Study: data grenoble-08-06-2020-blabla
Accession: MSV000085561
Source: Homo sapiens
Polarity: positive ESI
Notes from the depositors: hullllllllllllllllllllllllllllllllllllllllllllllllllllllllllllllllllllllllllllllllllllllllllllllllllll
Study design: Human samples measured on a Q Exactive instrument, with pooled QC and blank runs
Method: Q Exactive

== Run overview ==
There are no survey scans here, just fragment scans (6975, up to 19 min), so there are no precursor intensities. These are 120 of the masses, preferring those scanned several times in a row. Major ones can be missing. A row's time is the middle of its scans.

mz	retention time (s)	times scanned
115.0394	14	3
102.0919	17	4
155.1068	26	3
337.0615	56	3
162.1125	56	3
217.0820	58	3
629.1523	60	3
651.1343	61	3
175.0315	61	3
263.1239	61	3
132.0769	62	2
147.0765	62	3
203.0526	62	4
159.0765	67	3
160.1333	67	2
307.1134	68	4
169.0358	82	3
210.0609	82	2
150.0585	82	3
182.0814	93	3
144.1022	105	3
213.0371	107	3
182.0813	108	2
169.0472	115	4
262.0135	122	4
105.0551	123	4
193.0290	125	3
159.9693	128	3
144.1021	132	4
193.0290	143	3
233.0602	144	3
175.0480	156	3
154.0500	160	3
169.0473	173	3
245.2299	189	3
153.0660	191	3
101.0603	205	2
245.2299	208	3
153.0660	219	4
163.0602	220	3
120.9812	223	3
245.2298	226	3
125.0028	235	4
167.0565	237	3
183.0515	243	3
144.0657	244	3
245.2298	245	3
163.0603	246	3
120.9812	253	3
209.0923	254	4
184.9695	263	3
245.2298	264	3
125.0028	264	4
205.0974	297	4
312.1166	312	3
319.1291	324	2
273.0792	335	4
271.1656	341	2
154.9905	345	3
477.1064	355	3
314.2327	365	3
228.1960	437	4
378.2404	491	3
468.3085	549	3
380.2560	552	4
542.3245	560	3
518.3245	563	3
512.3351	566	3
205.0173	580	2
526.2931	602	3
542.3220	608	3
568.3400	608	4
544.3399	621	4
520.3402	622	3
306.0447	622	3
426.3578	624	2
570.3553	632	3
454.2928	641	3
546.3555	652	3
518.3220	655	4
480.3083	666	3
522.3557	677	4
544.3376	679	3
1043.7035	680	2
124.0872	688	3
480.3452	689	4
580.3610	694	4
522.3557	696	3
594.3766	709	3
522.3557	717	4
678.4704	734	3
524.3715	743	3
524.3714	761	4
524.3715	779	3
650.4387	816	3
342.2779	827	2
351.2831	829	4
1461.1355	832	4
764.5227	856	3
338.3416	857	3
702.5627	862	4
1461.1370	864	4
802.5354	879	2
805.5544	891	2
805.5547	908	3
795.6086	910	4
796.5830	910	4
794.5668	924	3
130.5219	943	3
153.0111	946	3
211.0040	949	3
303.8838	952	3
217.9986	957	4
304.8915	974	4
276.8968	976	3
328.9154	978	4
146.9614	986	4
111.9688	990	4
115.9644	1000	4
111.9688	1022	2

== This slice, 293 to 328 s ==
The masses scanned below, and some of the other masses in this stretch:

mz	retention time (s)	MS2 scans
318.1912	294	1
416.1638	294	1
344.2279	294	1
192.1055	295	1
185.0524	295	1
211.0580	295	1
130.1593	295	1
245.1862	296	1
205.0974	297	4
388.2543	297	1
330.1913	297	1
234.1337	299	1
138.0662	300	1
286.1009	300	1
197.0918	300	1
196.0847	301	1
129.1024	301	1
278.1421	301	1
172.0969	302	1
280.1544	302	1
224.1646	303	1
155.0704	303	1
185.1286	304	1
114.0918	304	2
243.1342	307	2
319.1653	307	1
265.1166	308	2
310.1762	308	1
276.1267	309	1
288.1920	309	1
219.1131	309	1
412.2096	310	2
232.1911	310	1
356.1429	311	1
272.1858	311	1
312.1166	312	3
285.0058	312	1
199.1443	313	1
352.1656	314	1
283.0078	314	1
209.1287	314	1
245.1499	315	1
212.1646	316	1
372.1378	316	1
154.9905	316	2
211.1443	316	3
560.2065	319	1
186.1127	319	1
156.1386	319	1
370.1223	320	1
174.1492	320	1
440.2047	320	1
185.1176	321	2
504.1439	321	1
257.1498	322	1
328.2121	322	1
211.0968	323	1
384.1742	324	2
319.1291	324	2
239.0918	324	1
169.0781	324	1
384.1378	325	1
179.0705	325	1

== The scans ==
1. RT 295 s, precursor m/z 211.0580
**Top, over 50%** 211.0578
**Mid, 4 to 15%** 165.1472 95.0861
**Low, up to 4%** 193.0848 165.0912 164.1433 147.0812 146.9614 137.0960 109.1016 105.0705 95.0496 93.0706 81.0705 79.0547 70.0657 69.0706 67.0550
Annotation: By mass alone: 95.0496 C6H7O+, 81.0705 C6H9+, 79.0547 C6H7+, 69.0706 C5H9+, 67.0550 C5H7+.

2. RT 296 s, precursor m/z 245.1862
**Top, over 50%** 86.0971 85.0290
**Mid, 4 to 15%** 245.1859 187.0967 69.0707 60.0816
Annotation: Tentatively Leucylleucine, CC(C)CC(N)C(=O)NC(CC(C)C)C(=O)O or a related isomer (C12H24N2O3, [M+H]+).
Assigned peaks:
245.1859 C12H25N2O3+ (precursor)
86.0971 C5H12N+
85.0290 C4H5O2+
69.0707 C5H9+
60.0816 C3H10N+

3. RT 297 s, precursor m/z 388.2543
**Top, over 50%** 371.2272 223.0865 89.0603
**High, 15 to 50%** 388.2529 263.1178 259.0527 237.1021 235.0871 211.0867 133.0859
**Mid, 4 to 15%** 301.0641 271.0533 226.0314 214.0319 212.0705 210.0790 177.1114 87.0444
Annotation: Tentative composition C16H38NO9+.

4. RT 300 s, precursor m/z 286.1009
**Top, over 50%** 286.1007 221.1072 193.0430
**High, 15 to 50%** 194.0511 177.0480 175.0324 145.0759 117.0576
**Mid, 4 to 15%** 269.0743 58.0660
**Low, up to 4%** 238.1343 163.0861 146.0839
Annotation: Tentative composition C15H16N3OS+.
Assigned peaks:
286.1007 C15H16N3OS+ (precursor)
221.1072 C15H13N2+ loss of H3NOS
194.0511 C9H10N2OS+•
193.0430 C9H9N2OS+ loss of C6H7N
177.0480 C9H9N2S+
175.0324 C9H7N2S+
145.0759 C9H9N2+
117.0576 C8H7N+•
58.0660 C3H8N+

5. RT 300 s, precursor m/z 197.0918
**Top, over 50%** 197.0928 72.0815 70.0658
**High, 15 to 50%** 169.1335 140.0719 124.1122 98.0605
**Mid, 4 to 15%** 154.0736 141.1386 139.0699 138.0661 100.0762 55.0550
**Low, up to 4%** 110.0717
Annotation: By mass alone: 100.0762 C5H10NO+, 98.0605 C5H8NO+, 72.0815 C4H10N+, 70.0658 C4H8N+.

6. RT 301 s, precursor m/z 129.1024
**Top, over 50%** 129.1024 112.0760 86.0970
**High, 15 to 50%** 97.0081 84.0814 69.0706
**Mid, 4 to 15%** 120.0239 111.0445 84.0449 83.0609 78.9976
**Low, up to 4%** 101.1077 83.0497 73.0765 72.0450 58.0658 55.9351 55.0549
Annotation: Likely formula C6H12N2O ([M+H]+, ion C6H13N2O+).
Assigned peaks:
129.1024 C6H13N2O+ (precursor)
112.0760 C6H10NO+ loss of NH3
86.0970 C5H12N+ loss of HNCO
84.0814 C5H10N+ loss of CH3NO
84.0449 C4H6NO+ loss of C2H7N
83.0609 C4H7N2+ loss of C2H6O
83.0497 C5H7O+ loss of CH6N2
72.0450 C3H6NO+ loss of C3H7N
69.0706 C5H9+ loss of CH4N2O
58.0658 C3H8N+ loss of C3H5NO
55.0549 C4H7+ loss of C2H6N2O
Candidates for C6H12N2O [M+H]+, with the chance of each:
5-isocyanatopentan-1-amine, NCCCCCN=C=O, p=0.11
none of these, p=0.89

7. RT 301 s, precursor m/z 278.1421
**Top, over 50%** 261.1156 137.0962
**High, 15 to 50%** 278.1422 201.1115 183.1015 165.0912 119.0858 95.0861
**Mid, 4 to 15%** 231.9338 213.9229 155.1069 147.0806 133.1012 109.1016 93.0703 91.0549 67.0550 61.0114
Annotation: Likely formula C12H20O4S ([M+NH4]+, ion C12H24NO4S+).
Assigned peaks:
278.1422 C12H24NO4S+ (precursor)
183.1015 C10H15O3+
165.0912 C10H13O2+
155.1069 C9H15O2+
147.0806 C10H11O+
137.0962 C9H13O+
133.1012 C10H13+
119.0858 C9H11+
109.1016 C8H13+
95.0861 C7H11+
93.0703 C7H9+
91.0549 C7H7+
67.0550 C5H7+
61.0114 C2H5S+

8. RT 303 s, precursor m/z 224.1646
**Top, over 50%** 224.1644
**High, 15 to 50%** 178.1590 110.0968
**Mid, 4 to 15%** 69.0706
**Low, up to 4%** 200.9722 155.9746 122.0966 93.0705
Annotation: Likely formula C13H21NO2 ([M+H]+, ion C13H22NO2+).
Assigned peaks:
224.1644 C13H22NO2+ (precursor)
178.1590 C12H20N+ loss of CH2O2
110.0968 C7H12N+
93.0705 C7H9+
69.0706 C5H9+

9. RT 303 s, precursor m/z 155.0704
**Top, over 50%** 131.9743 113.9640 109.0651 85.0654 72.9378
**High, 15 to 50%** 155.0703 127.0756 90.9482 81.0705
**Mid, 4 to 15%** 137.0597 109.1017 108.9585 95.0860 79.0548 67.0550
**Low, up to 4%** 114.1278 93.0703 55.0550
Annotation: The ion is C8H11O3+. Much of the strong signal is not assigned to this ion.

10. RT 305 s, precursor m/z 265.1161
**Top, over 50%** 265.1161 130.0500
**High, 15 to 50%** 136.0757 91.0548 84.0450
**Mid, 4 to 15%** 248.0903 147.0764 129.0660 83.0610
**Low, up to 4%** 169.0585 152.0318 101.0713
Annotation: Likely formula C11H18N2O4 ([M+Na]+, ion C11H18N2NaO4+). Another ion of the same compound would help confirm this.
Assigned peaks:
265.1161 C11H18N2NaO4+ (precursor)
248.0903 C11H15NNaO4+ loss of NH3
147.0764 C5H11N2O3+
136.0757 C8H10NO+
130.0500 C5H8NO3+
129.0660 C5H9N2O2+
91.0548 C7H7+
84.0450 C4H6NO+
83.0610 C4H7N2+

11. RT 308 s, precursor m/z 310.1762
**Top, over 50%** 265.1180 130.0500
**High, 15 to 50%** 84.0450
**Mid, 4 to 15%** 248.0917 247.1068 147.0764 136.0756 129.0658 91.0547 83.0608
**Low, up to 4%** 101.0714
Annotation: Likely formula C15H20N2O4 ([M+NH4]+, ion C15H24N3O4+).
Assigned peaks:
147.0764 C5H11N2O3+
136.0756 C8H10NO+
130.0500 C5H8NO3+
129.0658 C5H9N2O2+
91.0547 C7H7+
84.0450 C4H6NO+
83.0608 C4H7N2+
Candidates for C15H20N2O4 [M+NH4]+, with the chance of each:
Phenyl-butyryl-glutamine, NC(=O)CCC(NC(=O)CCCc1ccccc1)C(=O)O, p=0.14
none of these, p=0.86

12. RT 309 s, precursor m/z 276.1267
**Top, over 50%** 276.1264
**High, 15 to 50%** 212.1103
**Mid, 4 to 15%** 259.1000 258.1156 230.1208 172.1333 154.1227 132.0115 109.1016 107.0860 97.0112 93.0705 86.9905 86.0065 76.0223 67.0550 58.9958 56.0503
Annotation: Tentatively 2-(7-carboxyheptyl)-1,3-thiazolidine-4-carboxylic acid, O=C(O)CCCCCCCC1NC(C(=O)O)CS1 (C12H21NO4S, [M+H]+).
Assigned peaks:
276.1264 C12H22NO4S+ (precursor)
259.1000 C12H19O4S+ loss of NH3
212.1103 C11H18NOS+ loss of CH2O2 + H2O
172.1333 C9H18NO2+
154.1227 C9H16NO+
132.0115 C4H6NO2S+
109.1016 C8H13+
107.0860 C8H11+
97.0112 C5H5S+
93.0705 C7H9+
86.9905 C3H3OS+
86.0065 C3H4NS+
76.0223 C2H6NS+
67.0550 C5H7+
58.9958 C2H3S+
56.0503 C3H6N+
Candidates for C12H21NO4S [M+H]+, with the chance of each:
2-(7-carboxyheptyl)-1,3-thiazolidine-4-carboxylic acid, O=C(O)CCCCCCCC1NC(C(=O)O)CS1, p=0.68
none of these, p=0.32

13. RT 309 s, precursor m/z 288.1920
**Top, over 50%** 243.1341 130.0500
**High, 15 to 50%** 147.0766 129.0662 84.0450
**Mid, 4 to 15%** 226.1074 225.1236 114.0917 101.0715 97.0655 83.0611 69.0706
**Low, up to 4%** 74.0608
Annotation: Precursor loses C2H7N to 243.1341. By mass alone: 147.0766 C5H11N2O3+, 130.0500 C5H8NO3+, 129.0662 C5H9N2O2+, 114.0917 C6H12NO+, 101.0715 C4H9N2O+, 84.0450 C4H6NO+, 69.0706 C5H9+.

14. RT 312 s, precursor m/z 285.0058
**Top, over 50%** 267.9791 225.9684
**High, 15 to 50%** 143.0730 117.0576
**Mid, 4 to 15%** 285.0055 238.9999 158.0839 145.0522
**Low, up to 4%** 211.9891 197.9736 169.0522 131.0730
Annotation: Unknown.

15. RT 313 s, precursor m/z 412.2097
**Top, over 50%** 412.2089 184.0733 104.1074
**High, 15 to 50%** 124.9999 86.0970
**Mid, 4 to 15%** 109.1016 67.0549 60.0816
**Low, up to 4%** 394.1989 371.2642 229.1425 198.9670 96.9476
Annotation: Tentatively the lipid LPC 9:1;O (C17H34NO8P, [M+H]+).
Assigned peaks:
412.2089 C17H35NO8P+ (precursor)
184.0733 C5H15NO4P+
124.9999 C2H6O4P+
109.1016 C8H13+
104.1074 C5H14NO+
86.0970 C5H12N+
67.0549 C5H7+
60.0816 C3H10N+

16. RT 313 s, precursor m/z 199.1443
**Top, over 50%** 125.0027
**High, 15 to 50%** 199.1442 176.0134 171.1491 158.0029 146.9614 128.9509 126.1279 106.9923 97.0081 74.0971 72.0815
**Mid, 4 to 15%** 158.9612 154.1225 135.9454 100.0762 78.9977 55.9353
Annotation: Tentative composition C10H19N2O2+. Much of the strong signal is not assigned to this ion.

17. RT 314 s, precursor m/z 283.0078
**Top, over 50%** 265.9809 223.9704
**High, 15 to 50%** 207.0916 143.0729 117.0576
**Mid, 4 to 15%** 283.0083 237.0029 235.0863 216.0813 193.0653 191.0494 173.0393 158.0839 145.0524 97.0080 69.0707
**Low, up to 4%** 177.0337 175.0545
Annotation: The ion is C11H12BrN2O2+.

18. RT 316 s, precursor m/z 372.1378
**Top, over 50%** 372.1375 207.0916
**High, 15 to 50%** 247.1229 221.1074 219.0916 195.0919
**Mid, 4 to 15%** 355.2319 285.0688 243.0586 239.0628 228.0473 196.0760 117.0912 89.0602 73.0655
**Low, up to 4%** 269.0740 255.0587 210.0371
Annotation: Likely formula C19H21N3O3S ([M+H]+, ion C19H22N3O3S+).
Assigned peaks:
372.1375 C19H22N3O3S+ (precursor)
255.0587 C14H11N2OS+
221.1074 C15H13N2+
219.0916 C15H11N2+
210.0371 C13H8NS+
207.0916 C14H11N2+
195.0919 C13H11N2+
117.0912 C6H13O2+
73.0655 C4H9O+
Candidates for C19H21N3O3S [M+H]+, with the chance of each:
O=S1c2ccccc2N=C(N2CC[N+]([O-])(CCO)CC2)c2ccccc21 (in silico), p=0.22
none of these, p=0.78

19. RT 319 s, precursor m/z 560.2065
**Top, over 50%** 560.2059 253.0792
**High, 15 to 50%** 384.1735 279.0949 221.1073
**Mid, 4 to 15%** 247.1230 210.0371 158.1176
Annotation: Likely formula C27H33N3O8S ([M+H]+, ion C27H34N3O8S+).

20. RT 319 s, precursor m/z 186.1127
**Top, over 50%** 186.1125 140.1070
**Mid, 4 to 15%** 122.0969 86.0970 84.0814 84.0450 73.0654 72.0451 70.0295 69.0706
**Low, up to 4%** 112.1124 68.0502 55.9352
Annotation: Likely formula C9H15NO3 ([M+H]+, ion C9H16NO3+).
Assigned peaks:
186.1125 C9H16NO3+ (precursor)
140.1070 C8H14NO+ loss of CH2O2
122.0969 C8H12N+ loss of CH2O2 + H2O
86.0970 C5H12N+
84.0814 C5H10N+
84.0450 C4H6NO+
73.0654 C4H9O+
72.0451 C3H6NO+
70.0295 C3H4NO+
69.0706 C5H9+

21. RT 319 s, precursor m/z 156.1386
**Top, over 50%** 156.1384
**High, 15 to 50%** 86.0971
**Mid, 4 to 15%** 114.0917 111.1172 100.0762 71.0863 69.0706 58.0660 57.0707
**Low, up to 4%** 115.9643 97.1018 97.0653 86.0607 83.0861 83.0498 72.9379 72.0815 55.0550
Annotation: Likely the lipid FA 9:1 amide (C9H17NO, [M+H]+).
Assigned peaks:
156.1384 C9H18NO+ (precursor)
114.0917 C6H12NO+ loss of C3H6
111.1172 C8H15+ loss of CH3NO
100.0762 C5H10NO+ loss of C4H8
97.1018 C7H13+ loss of C2H5NO
97.0653 C6H9O+ loss of C3H9N
86.0971 C5H12N+ loss of C4H6O
86.0607 C4H8NO+ loss of C5H10
83.0861 C6H11+ loss of C3H7NO
83.0498 C5H7O+ loss of C4H11N
71.0863 C5H11+ loss of C4H7NO
69.0706 C5H9+ loss of C4H9NO
58.0660 C3H8N+ loss of C6H10O
57.0707 C4H9+ loss of C5H9NO
55.0550 C4H7+

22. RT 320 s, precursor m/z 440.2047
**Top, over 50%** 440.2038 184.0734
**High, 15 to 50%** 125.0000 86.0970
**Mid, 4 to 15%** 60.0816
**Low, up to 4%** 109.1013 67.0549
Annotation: Formula candidates: C23H31NNaO6+, score 0.34. By mass alone: 86.0970 C5H12N+.

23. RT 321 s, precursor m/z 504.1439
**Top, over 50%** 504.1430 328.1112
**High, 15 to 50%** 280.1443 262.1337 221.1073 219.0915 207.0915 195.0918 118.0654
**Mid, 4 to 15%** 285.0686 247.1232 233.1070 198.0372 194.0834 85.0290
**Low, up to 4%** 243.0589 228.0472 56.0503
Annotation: By mass alone: 118.0654 C8H8N+, 85.0290 C4H5O2+.

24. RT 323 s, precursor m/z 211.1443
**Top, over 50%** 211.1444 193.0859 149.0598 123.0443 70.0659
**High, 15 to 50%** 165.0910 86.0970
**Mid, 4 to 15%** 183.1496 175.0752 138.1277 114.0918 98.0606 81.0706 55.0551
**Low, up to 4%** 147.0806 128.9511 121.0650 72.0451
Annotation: Tentative composition C11H19N2O2+. May be an in-source fragment.
Assigned peaks:
211.1444 C11H19N2O2+ (precursor)
183.1496 C10H19N2O+ loss of CO
165.0910 C10H13O2+ loss of CH6N2
138.1277 C9H16N+ loss of C2H3NO2
123.0443 C7H7O2+ loss of C4H12N2
114.0918 C6H12NO+ loss of C5H7NO
98.0606 C5H8NO+
86.0970 C5H12N+
81.0706 C6H9+
70.0659 C4H8N+
55.0551 C4H7+

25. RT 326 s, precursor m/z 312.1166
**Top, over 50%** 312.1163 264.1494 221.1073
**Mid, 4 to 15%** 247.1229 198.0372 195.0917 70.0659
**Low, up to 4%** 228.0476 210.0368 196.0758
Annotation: Likely 6-piperazin-1-ylbenzo[b][1,4]benzothiazepine 11-oxide, O=S1c2ccccc2N=C(N2CCNCC2)c2ccccc21 (C17H17N3OS, [M+H]+).
Assigned peaks:
312.1163 C17H18N3OS+ (precursor)
221.1073 C15H13N2+ loss of C2H5NOS
198.0372 C12H8NS+
195.0917 C13H11N2+
70.0659 C4H8N+
Candidates for C17H17N3OS [M+H]+, with the chance of each:
6-piperazin-1-ylbenzo[b][1,4]benzothiazepine 11-oxide, O=S1c2ccccc2N=C(N2CCNCC2)c2ccccc21, p=0.77
none of these, p=0.23

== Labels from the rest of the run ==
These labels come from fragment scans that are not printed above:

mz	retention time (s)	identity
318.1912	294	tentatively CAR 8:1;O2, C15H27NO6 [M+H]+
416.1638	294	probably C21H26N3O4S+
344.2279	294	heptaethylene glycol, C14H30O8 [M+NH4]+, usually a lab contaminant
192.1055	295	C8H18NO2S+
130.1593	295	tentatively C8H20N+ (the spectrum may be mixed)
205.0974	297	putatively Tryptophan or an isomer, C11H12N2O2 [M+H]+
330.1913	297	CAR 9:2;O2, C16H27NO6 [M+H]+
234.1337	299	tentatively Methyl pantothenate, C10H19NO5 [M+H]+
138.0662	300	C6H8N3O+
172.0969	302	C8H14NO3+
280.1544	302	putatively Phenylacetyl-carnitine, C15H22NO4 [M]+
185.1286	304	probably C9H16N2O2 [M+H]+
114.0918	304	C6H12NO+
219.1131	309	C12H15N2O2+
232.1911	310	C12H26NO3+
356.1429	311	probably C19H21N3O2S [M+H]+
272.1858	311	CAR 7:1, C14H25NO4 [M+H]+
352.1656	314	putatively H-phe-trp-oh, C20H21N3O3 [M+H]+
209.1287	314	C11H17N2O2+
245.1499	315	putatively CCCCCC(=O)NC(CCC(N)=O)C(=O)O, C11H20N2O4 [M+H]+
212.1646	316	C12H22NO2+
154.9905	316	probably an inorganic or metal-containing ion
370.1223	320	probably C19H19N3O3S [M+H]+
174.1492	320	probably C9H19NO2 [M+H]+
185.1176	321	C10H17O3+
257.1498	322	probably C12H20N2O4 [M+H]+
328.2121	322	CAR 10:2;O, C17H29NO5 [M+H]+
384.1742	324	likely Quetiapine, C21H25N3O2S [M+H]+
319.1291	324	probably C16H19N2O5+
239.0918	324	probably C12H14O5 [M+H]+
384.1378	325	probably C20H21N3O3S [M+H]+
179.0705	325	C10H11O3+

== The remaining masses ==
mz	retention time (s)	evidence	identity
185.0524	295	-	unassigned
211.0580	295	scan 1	unassigned
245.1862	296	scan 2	tentatively Leucylleucine or an isomer, C12H24N2O3 [M+H]+
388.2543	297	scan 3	tentatively C16H38NO9+
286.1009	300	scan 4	tentatively C15H16N3OS+
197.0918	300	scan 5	unassigned
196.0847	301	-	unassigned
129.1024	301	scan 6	probably C6H12N2O [M+H]+
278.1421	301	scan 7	probably C12H20O4S [M+NH4]+
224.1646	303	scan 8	probably C13H21NO2 [M+H]+
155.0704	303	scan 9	probably C8H11O3+ (the spectrum may be mixed)
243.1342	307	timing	probably [M+H]+ of the molecule that gives 265.1166 (C11H18N2O4)
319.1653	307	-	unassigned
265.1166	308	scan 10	probably C11H18N2O4 [M+Na]+
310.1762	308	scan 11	probably C15H20N2O4 [M+NH4]+
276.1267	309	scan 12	tentatively 2-(7-carboxyheptyl)-1,3-thiazolidine-4-carboxylic acid, C12H21NO4S [M+H]+
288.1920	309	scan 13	unassigned
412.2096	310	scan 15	tentatively LPC 9:1;O, C17H34NO8P [M+H]+
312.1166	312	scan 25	likely 6-piperazin-1-ylbenzo[b][1,4]benzothiazepine 11-oxide, C17H17N3OS [M+H]+
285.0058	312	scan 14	unassigned
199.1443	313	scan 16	tentatively C10H19N2O2+ (the spectrum may be mixed)
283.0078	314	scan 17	probably C11H12BrN2O2+
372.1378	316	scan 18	probably C19H21N3O3S [M+H]+
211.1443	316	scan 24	tentatively C11H19N2O2+
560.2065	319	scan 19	probably C27H33N3O8S [M+H]+
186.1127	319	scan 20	probably C9H15NO3 [M+H]+
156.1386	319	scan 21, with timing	likely FA 9:1 amide, C9H17NO [M+H]+, though it may just be [M+H-H2O]+ of the molecule that gives 174.1492 (C9H19NO2)
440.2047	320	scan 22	unassigned
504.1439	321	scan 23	unassigned
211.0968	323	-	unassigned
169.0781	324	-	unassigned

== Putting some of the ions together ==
- At 308 s, 2 masses probably come from one molecule, C11H18N2O4: 265.1166 [M+Na]+ and 243.1342 [M+H]+.